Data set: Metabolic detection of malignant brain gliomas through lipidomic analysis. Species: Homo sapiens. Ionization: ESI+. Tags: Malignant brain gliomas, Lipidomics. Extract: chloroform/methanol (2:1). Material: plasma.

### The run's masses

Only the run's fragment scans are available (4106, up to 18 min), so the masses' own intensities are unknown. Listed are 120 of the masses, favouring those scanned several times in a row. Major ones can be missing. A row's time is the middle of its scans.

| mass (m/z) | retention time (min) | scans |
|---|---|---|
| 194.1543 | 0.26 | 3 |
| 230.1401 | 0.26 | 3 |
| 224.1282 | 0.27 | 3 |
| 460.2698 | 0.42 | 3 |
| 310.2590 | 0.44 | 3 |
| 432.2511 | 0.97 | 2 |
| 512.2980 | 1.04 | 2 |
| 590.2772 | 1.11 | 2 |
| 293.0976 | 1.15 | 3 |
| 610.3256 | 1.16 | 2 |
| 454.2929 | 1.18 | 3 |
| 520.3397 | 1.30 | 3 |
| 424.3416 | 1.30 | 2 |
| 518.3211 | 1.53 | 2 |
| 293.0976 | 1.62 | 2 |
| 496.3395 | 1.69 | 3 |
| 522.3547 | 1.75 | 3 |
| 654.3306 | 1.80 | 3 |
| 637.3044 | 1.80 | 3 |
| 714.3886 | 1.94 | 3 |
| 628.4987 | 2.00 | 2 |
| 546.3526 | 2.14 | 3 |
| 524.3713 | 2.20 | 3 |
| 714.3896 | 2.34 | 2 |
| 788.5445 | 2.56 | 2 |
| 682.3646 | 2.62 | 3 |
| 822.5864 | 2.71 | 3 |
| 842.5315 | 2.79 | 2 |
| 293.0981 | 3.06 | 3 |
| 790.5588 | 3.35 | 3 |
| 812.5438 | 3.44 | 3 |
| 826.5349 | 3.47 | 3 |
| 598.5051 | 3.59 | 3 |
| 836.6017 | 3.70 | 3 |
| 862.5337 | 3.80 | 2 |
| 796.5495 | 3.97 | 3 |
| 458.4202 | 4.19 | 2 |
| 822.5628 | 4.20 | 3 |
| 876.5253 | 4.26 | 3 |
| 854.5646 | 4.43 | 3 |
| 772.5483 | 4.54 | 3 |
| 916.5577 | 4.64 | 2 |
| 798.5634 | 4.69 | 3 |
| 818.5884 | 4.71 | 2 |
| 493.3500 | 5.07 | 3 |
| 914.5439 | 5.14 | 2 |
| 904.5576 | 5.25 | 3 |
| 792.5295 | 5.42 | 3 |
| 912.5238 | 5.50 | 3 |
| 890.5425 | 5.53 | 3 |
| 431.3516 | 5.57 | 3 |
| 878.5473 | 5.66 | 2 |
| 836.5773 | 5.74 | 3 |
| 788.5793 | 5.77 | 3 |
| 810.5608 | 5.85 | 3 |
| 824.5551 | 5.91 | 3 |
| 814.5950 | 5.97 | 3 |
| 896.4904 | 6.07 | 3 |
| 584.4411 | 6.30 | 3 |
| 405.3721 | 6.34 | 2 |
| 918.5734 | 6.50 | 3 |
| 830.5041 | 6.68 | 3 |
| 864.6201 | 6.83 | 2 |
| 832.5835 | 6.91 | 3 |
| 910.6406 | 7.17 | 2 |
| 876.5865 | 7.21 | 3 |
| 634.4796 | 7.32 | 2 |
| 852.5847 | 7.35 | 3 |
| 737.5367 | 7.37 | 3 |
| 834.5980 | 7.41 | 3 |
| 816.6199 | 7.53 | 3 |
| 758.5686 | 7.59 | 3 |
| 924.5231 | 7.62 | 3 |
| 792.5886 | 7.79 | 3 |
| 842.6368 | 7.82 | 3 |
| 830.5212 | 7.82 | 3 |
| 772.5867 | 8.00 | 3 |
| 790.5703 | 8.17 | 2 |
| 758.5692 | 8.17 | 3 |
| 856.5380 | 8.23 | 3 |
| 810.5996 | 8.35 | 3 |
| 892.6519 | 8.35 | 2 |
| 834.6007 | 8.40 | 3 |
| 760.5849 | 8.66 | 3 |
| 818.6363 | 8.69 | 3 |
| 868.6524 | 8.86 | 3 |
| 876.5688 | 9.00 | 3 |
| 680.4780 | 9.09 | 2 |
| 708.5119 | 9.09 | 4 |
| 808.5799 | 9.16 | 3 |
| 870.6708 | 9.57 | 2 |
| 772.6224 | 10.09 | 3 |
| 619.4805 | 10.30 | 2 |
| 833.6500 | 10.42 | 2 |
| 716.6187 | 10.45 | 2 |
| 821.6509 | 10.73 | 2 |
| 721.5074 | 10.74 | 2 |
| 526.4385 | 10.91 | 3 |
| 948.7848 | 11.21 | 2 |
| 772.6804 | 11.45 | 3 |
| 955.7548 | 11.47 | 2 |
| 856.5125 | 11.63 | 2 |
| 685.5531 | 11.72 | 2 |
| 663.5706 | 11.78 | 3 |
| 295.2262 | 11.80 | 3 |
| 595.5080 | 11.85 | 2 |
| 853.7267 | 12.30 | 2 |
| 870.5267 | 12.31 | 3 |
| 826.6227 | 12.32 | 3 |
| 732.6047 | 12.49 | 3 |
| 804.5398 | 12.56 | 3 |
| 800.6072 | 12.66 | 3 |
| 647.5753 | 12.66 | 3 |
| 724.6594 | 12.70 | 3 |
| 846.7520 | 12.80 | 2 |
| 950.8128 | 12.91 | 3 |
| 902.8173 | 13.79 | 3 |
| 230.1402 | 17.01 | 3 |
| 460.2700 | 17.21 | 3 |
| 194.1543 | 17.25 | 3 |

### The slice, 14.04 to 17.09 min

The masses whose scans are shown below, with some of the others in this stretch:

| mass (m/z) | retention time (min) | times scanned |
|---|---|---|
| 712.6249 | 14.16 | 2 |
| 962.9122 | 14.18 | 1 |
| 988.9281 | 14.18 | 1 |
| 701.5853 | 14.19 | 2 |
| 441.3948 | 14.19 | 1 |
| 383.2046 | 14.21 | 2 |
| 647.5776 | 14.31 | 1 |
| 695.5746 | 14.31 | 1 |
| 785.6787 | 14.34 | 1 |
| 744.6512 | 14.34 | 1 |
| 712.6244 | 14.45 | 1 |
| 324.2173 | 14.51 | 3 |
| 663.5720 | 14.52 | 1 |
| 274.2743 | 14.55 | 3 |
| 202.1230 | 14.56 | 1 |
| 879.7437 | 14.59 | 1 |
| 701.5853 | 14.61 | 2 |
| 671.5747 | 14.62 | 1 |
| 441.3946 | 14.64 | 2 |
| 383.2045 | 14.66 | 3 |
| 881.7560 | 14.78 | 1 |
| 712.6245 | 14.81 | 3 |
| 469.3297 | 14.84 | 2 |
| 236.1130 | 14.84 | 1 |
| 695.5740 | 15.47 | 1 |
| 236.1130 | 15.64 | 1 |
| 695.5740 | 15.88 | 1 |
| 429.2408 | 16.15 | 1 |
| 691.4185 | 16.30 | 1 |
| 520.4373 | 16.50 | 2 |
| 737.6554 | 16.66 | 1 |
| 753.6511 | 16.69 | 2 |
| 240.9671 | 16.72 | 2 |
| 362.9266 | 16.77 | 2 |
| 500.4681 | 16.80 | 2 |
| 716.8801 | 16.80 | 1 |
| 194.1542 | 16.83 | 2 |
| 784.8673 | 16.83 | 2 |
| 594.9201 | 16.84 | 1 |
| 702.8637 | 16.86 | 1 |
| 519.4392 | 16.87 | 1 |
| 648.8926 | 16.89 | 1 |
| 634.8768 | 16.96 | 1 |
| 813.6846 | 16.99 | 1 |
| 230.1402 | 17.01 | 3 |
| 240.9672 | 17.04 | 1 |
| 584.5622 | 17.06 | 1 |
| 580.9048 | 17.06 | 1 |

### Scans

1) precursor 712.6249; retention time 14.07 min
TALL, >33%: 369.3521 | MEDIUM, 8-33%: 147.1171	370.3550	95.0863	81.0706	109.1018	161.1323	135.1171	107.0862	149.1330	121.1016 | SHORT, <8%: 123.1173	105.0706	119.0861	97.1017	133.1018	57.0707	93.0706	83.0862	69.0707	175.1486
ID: Tentatively CCCCCCCCC=CCCCCCCCC(=O)OC(=O)OC1CCC2(C)C(=CCC3C2CCC2(C)C(C(C)CCCC(C)C)CCC32)C1 or a related isomer (C46H78O4, [M+NH4]+). (p = 0.52).
Assigned peaks: 57.0707 C4H9+; 69.0707 C5H9+; 81.0706 C6H9+; 83.0862 C6H11+; 93.0706 C7H9+; 95.0863 C7H11+; 97.1017 C7H13+; 105.0706 C8H9+; 107.0862 C8H11+; 109.1018 C8H13+; 119.0861 C9H11+; 121.1016 C9H13+; 123.1173 C9H15+; 133.1018 C10H13+; 135.1171 C10H15+; 147.1171 C11H15+; 149.1330 C11H17+; 161.1323 C12H17+; 175.1486 C13H19+; 369.3521 C27H45+

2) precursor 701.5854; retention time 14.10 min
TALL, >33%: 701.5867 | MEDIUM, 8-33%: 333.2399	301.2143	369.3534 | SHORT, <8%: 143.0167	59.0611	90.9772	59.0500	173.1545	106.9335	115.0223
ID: Low-mass fragments fit 59.0611 C2H7N2+, 59.0500 C3H7O+.

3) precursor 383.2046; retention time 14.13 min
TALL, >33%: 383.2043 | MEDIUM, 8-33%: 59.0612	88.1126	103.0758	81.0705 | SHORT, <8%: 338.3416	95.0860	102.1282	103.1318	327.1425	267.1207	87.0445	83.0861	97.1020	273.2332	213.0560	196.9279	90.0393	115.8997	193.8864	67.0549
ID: Ion formula probably C18H32NaO7+.

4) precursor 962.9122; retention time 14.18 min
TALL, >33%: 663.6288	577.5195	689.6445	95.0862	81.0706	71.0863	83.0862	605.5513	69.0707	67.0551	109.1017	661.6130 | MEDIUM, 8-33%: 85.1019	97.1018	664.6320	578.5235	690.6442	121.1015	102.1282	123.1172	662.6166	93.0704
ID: Ion formula C61H120NO6+; adduct and structure open. (p = 0.99). Class: Glycerolipids.
Assigned peaks: 67.0551 C5H7+; 69.0707 C5H9+; 71.0863 C5H11+; 81.0706 C6H9+; 83.0862 C6H11+; 85.1019 C6H13+; 93.0704 C7H9+; 95.0862 C7H11+; 97.1018 C7H13+; 109.1017 C8H13+; 121.1015 C9H13+; 123.1172 C9H15+; 577.5195 C37H69O4+; 605.5513 C39H73O4+; 661.6130 C43H81O4+; 663.6288 C43H83O4+; 689.6445 C45H85O4+; 690.6442 C44H84NO4+

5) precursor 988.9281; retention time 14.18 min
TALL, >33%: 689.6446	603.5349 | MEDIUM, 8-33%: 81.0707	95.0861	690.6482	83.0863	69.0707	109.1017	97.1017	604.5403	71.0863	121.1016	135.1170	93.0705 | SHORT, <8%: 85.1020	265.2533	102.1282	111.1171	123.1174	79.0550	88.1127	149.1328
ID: triacylglycerol; TG 60:2; C63H118O6; [M+NH4]+. Only the total of carbons and double bonds is known.
Assigned peaks: 69.0707 C5H9+; 71.0863 C5H11+; 79.0550 C6H7+; 81.0707 C6H9+; 83.0863 C6H11+; 85.1020 C6H13+; 88.1127 C5H14N+; 93.0705 C7H9+; 95.0861 C7H11+; 97.1017 C7H13+; 102.1282 C6H16N+; 109.1017 C8H13+; 111.1171 C8H15+; 121.1016 C9H13+; 123.1174 C9H15+; 135.1170 C10H15+; 149.1328 C11H17+; 265.2533 C18H33O+; 603.5349 C39H71O4+; 689.6446 C45H85O4+

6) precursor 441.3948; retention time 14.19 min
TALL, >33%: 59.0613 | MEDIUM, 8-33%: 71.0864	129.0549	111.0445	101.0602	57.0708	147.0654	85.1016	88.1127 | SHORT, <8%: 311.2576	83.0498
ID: Likely formula C27H52O4 ([M+H]+, ion C27H53O4+). (p = 0.90).
Assigned peaks: 57.0708 C4H9+; 71.0864 C5H11+; 83.0498 C5H7O+; 85.1016 C6H13+; 101.0602 C5H9O2+; 111.0445 C6H7O2+; 129.0549 C6H9O3+; 147.0654 C6H11O4+; 311.2576 C19H35O3+
Possible structures for C27H52O4 [M+H]+ (probability): CCCCCCCCCCCCCOC(=O)CCCCC(=O)OCCCCCCCC (in silico) 0.14; not listed 0.86

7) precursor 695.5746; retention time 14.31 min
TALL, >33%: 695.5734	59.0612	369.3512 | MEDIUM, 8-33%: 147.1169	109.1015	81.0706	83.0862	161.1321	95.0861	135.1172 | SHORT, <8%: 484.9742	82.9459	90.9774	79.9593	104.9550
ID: Ion formula probably C47H76NaO2+. (p = 0.85). Class: Steroids and steroid derivatives.
Assigned peaks: 81.0706 C6H9+; 83.0862 C6H11+; 95.0861 C7H11+; 109.1015 C8H13+; 135.1172 C10H15+; 147.1169 C11H15+; 161.1321 C12H17+; 695.5734 C47H76NaO2+ precursor

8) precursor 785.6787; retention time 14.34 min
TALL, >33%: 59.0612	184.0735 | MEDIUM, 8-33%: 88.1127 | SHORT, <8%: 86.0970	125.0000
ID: Low-mass fragments fit 88.1127 C5H14N+, 86.0970 C5H12N+, 59.0612 C2H7N2+.

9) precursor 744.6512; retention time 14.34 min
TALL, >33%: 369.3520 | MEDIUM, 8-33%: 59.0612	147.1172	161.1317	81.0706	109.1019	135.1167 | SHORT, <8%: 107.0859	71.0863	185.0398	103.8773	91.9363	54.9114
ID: Low-mass fragments fit 147.1172 C11H15+, 135.1167 C10H15+, 109.1019 C8H13+, 107.0859 C8H11+, 81.0706 C6H9+, 71.0863 C5H11+, 59.0612 C2H7N2+.

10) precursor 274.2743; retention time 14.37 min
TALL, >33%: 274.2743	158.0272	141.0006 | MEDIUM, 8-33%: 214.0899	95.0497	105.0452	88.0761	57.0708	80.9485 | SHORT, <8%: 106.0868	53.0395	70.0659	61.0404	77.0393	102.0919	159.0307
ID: Ion formula C16H36NO2+; adduct and structure open. Some main peaks are unassigned, so the spectrum may be mixed.

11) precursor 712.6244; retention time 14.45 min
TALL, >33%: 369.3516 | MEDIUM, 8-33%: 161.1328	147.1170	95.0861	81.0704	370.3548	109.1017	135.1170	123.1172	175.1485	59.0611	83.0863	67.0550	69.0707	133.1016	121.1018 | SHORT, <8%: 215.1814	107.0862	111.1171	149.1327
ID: Tentatively CCCCCCCCC=CCCCCCCCC(=O)OC(=O)OC1CCC2(C)C(=CCC3C2CCC2(C)C(C(C)CCCC(C)C)CCC32)C1 or a related isomer (C46H78O4, [M+NH4]+). (p = 0.52). Class: Steroids and steroid derivatives.
Assigned peaks: 67.0550 C5H7+; 69.0707 C5H9+; 81.0704 C6H9+; 83.0863 C6H11+; 95.0861 C7H11+; 107.0862 C8H11+; 109.1017 C8H13+; 111.1171 C8H15+; 121.1018 C9H13+; 123.1172 C9H15+; 133.1016 C10H13+; 135.1170 C10H15+; 147.1170 C11H15+; 149.1327 C11H17+; 161.1328 C12H17+; 175.1485 C13H19+; 215.1814 C16H23+; 369.3516 C27H45+

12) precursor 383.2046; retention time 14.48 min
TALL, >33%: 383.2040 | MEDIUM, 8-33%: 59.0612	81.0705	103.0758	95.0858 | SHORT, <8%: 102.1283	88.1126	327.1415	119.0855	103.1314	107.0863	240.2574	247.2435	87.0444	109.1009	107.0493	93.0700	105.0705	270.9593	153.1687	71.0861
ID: Ion formula probably C18H32NaO7+. (p = 0.72).
Assigned peaks: 71.0861 C5H11+; 81.0705 C6H9+; 87.0444 C4H7O2+; 93.0700 C7H9+; 95.0858 C7H11+; 103.0758 C5H11O2+; 105.0705 C8H9+; 107.0493 C7H7O+; 107.0863 C8H11+; 109.1009 C8H13+; 119.0855 C9H11+; 327.1415 C14H24NaO7+; 383.2040 C18H32NaO7+ precursor

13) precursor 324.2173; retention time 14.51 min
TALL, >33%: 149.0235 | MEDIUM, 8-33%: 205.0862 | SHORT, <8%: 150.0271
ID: Tentatively 2-O-(3-methylbutyl) 1-O-pentyl benzene-1,2-dicarboxylate, CCCCCOC(=O)c1ccccc1C(=O)OCCC(C)C or a related isomer (C18H26O4, [M+NH4]+). (p = 0.51). Class: Benzene and substituted derivatives.
Assigned peaks: 149.0235 C8H5O3+

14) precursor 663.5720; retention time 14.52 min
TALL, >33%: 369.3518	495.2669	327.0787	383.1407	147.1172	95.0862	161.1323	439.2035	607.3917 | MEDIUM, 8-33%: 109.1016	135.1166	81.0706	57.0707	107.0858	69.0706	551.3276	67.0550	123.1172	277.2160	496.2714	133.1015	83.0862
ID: Ion formula probably C45H75O3+. (p = 0.59).
Assigned peaks: 57.0707 C4H9+; 67.0550 C5H7+; 69.0706 C5H9+; 81.0706 C6H9+; 83.0862 C6H11+; 95.0862 C7H11+; 107.0858 C8H11+; 109.1016 C8H13+; 123.1172 C9H15+; 133.1015 C10H13+; 135.1166 C10H15+; 147.1172 C11H15+; 161.1323 C12H17+; 277.2160 C18H29O2+; 369.3518 C27H45+

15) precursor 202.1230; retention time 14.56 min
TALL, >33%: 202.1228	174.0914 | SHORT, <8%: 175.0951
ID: [M+H]+ of C13H15NO; best candidate, uncertain: 6-ethoxy-2,4-dimethylquinoline, CCOc1ccc2nc(C)cc(C)c2c1. (p = 0.66).
Assigned peaks: 174.0914 C11H12NO+; 202.1228 C13H16NO+ precursor
Possible structures for C13H15NO [M+H]+ (probability): 6-ethoxy-2,4-dimethylquinoline, CCOc1ccc2nc(C)cc(C)c2c1 0.66; not listed 0.34

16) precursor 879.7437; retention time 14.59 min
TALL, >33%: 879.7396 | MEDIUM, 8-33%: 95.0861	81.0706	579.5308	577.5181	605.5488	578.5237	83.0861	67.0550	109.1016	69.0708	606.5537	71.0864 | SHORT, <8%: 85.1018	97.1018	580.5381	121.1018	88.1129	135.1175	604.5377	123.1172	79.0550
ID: Low-mass fragments fit 135.1175 C10H15+, 123.1172 C9H15+, 121.1018 C9H13+, 109.1016 C8H13+, 97.1018 C7H13+, 95.0861 C7H11+, 88.1129 C5H14N+, 85.1018 C6H13+, 83.0861 C6H11+, 81.0706 C6H9+, 79.0550 C6H7+, 71.0864 C5H11+, 69.0708 C5H9+, 67.0550 C5H7+.

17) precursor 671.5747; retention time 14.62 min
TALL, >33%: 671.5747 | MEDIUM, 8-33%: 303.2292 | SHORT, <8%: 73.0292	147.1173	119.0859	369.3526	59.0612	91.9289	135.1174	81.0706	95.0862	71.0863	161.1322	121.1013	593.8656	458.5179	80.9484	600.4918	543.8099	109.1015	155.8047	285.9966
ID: A weak lead: CE 18:2, C45H76O2, [M+Na]+. (p = 0.52).
Assigned peaks: 71.0863 C5H11+; 73.0292 C3H5O2+; 81.0706 C6H9+; 95.0862 C7H11+; 109.1015 C8H13+; 119.0859 C9H11+; 121.1013 C9H13+; 135.1174 C10H15+; 147.1173 C11H15+; 161.1322 C12H17+; 303.2292 C18H32NaO2+; 600.4918 C40H65NaO2+•; 671.5747 C45H76NaO2+ precursor

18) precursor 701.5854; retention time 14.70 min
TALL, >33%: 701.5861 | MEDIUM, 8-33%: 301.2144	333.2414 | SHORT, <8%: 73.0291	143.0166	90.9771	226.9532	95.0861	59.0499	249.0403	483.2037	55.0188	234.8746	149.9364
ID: Low-mass fragments fit 95.0861 C7H11+, 73.0291 C3H5O2+, 59.0499 C3H7O+, 55.0188 C3H3O+.

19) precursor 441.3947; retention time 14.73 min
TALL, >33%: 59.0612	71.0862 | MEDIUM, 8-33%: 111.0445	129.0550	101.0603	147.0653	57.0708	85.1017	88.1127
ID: Likely formula C27H52O4 ([M+H]+, ion C27H53O4+). (p = 0.90). Class: Fatty Acyls.
Assigned peaks: 57.0708 C4H9+; 71.0862 C5H11+; 85.1017 C6H13+; 101.0603 C5H9O2+; 111.0445 C6H7O2+; 129.0550 C6H9O3+; 147.0653 C6H11O4+
Possible structures for C27H52O4 [M+H]+ (probability): CCCCCCCCCCCCCOC(=O)CCCCC(=O)OCCCCCCCC (in silico) 0.14; not listed 0.86

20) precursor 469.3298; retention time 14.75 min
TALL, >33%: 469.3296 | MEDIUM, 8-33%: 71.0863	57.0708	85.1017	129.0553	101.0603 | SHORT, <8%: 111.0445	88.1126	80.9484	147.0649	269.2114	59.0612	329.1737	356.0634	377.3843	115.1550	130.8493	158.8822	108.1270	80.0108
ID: Ion formula probably C28H46NaO4+. Another ion of the same compound would help confirm this. (p = 0.65).
Assigned peaks: 57.0708 C4H9+; 71.0863 C5H11+; 85.1017 C6H13+; 101.0603 C5H9O2+; 111.0445 C6H7O2+; 129.0553 C6H9O3+; 147.0649 C6H11O4+; 329.1737 C18H26NaO4+; 469.3296 C28H46NaO4+ precursor

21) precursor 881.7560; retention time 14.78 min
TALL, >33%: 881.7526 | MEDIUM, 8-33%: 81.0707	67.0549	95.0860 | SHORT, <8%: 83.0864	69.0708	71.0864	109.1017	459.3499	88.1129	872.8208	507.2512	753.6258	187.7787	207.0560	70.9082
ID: Low-mass fragments fit 109.1017 C8H13+, 95.0860 C7H11+, 88.1129 C5H14N+, 83.0864 C6H11+, 81.0707 C6H9+, 71.0864 C5H11+, 69.0708 C5H9+, 67.0549 C5H7+.

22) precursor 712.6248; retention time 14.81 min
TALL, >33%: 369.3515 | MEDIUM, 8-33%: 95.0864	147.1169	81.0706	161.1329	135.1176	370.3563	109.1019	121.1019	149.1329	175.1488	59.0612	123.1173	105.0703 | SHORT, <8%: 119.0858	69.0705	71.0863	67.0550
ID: Tentatively CCCCCCCCC=CCCCCCCCC(=O)OC(=O)OC1CCC2(C)C(=CCC3C2CCC2(C)C(C(C)CCCC(C)C)CCC32)C1 or a related isomer (C46H78O4, [M+NH4]+). (p = 0.52). Class: Steroids and steroid derivatives.
Assigned peaks: 67.0550 C5H7+; 69.0705 C5H9+; 71.0863 C5H11+; 81.0706 C6H9+; 95.0864 C7H11+; 105.0703 C8H9+; 109.1019 C8H13+; 119.0858 C9H11+; 121.1019 C9H13+; 123.1173 C9H15+; 135.1176 C10H15+; 147.1169 C11H15+; 149.1329 C11H17+; 161.1329 C12H17+; 175.1488 C13H19+; 369.3515 C27H45+

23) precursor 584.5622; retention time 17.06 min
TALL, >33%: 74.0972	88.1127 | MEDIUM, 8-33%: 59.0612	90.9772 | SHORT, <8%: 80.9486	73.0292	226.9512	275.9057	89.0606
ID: Formula candidates: C36H74NO4+ 0.64. Low-mass fragments fit 88.1127 C5H14N+, 74.0972 C4H12N+, 73.0292 C3H5O2+.

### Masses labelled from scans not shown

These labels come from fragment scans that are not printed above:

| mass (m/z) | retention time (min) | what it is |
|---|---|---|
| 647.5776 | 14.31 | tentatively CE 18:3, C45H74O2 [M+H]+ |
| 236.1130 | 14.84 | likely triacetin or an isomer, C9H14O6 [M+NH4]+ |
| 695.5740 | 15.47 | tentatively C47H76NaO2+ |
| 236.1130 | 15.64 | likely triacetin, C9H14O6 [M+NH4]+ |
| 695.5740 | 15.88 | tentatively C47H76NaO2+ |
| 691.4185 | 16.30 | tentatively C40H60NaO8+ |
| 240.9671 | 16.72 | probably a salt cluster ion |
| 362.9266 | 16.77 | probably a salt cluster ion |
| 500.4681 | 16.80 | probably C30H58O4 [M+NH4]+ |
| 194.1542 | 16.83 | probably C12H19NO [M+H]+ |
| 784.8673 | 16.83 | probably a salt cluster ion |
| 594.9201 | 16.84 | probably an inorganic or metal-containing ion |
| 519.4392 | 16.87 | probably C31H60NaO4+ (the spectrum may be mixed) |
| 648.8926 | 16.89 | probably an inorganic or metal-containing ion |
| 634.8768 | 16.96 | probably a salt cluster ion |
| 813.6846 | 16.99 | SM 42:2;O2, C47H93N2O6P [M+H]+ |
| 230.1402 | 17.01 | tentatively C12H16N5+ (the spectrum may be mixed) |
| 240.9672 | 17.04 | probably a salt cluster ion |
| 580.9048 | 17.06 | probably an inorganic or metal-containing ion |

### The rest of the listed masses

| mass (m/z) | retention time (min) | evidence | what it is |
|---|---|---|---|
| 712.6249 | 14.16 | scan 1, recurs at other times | tentatively CCCCCCCCC=CCCCCCCCC(=O)OC(=O)OC1CCC2(C)C(=CCC3C2CCC2(C)C(C(C)CCCC(C)C)CCC32)C1 or an isomer, C46H78O4 [M+NH4]+ (perhaps background, or a peak's tail) |
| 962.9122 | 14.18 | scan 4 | C61H120NO6+ |
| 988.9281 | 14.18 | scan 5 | TG 60:2, C63H118O6 [M+NH4]+ |
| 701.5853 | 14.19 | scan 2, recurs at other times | unknown (perhaps background, or a peak's tail) |
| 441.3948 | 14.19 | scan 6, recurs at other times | probably C27H52O4 [M+H]+ (perhaps background, or a peak's tail) |
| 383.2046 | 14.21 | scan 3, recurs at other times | tentatively C18H32NaO7+ (perhaps background, or a peak's tail) |
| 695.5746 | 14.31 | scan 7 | tentatively C47H76NaO2+ |
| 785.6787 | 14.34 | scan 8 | unknown |
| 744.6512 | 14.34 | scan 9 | unknown |
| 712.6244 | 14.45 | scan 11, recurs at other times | tentatively CCCCCCCCC=CCCCCCCCC(=O)OC(=O)OC1CCC2(C)C(=CCC3C2CCC2(C)C(C(C)CCCC(C)C)CCC32)C1 or an isomer, C46H78O4 [M+NH4]+ (perhaps background, or a peak's tail) |
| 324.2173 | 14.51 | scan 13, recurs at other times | tentatively 2-O-(3-methylbutyl) 1-O-pentyl benzene-1,2-dicarboxylate or an isomer, C18H26O4 [M+NH4]+, usually a lab contaminant (perhaps background, or a peak's tail) |
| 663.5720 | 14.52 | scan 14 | tentatively C45H75O3+ |
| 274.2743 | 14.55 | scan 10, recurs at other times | probably C16H36NO2+ (the spectrum may be mixed) (perhaps background, or a peak's tail) |
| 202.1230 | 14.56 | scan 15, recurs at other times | tentatively 6-ethoxy-2,4-dimethylquinoline, C13H15NO [M+H]+ (perhaps background, or a peak's tail) |
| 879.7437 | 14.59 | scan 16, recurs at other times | unknown (perhaps background, or a peak's tail) |
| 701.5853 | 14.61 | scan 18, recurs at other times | unknown (perhaps background, or a peak's tail) |
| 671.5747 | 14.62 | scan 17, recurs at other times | tentatively CE 18:2, C45H76O2 [M+Na]+ (perhaps background, or a peak's tail) |
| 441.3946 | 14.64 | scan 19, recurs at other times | probably C27H52O4 [M+H]+ (perhaps background, or a peak's tail) |
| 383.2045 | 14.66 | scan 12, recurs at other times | tentatively C18H32NaO7+ (perhaps background, or a peak's tail) |
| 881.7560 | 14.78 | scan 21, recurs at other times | unknown (perhaps background, or a peak's tail) |
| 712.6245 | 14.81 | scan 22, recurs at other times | tentatively CCCCCCCCC=CCCCCCCCC(=O)OC(=O)OC1CCC2(C)C(=CCC3C2CCC2(C)C(C(C)CCCC(C)C)CCC32)C1 or an isomer, C46H78O4 [M+NH4]+ (perhaps background, or a peak's tail) |
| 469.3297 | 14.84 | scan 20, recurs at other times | tentatively C28H46NaO4+ (perhaps background, or a peak's tail) |
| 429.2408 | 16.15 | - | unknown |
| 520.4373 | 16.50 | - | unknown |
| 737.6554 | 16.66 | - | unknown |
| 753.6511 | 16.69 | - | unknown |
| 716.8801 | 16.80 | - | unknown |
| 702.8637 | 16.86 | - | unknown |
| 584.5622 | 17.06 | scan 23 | unknown |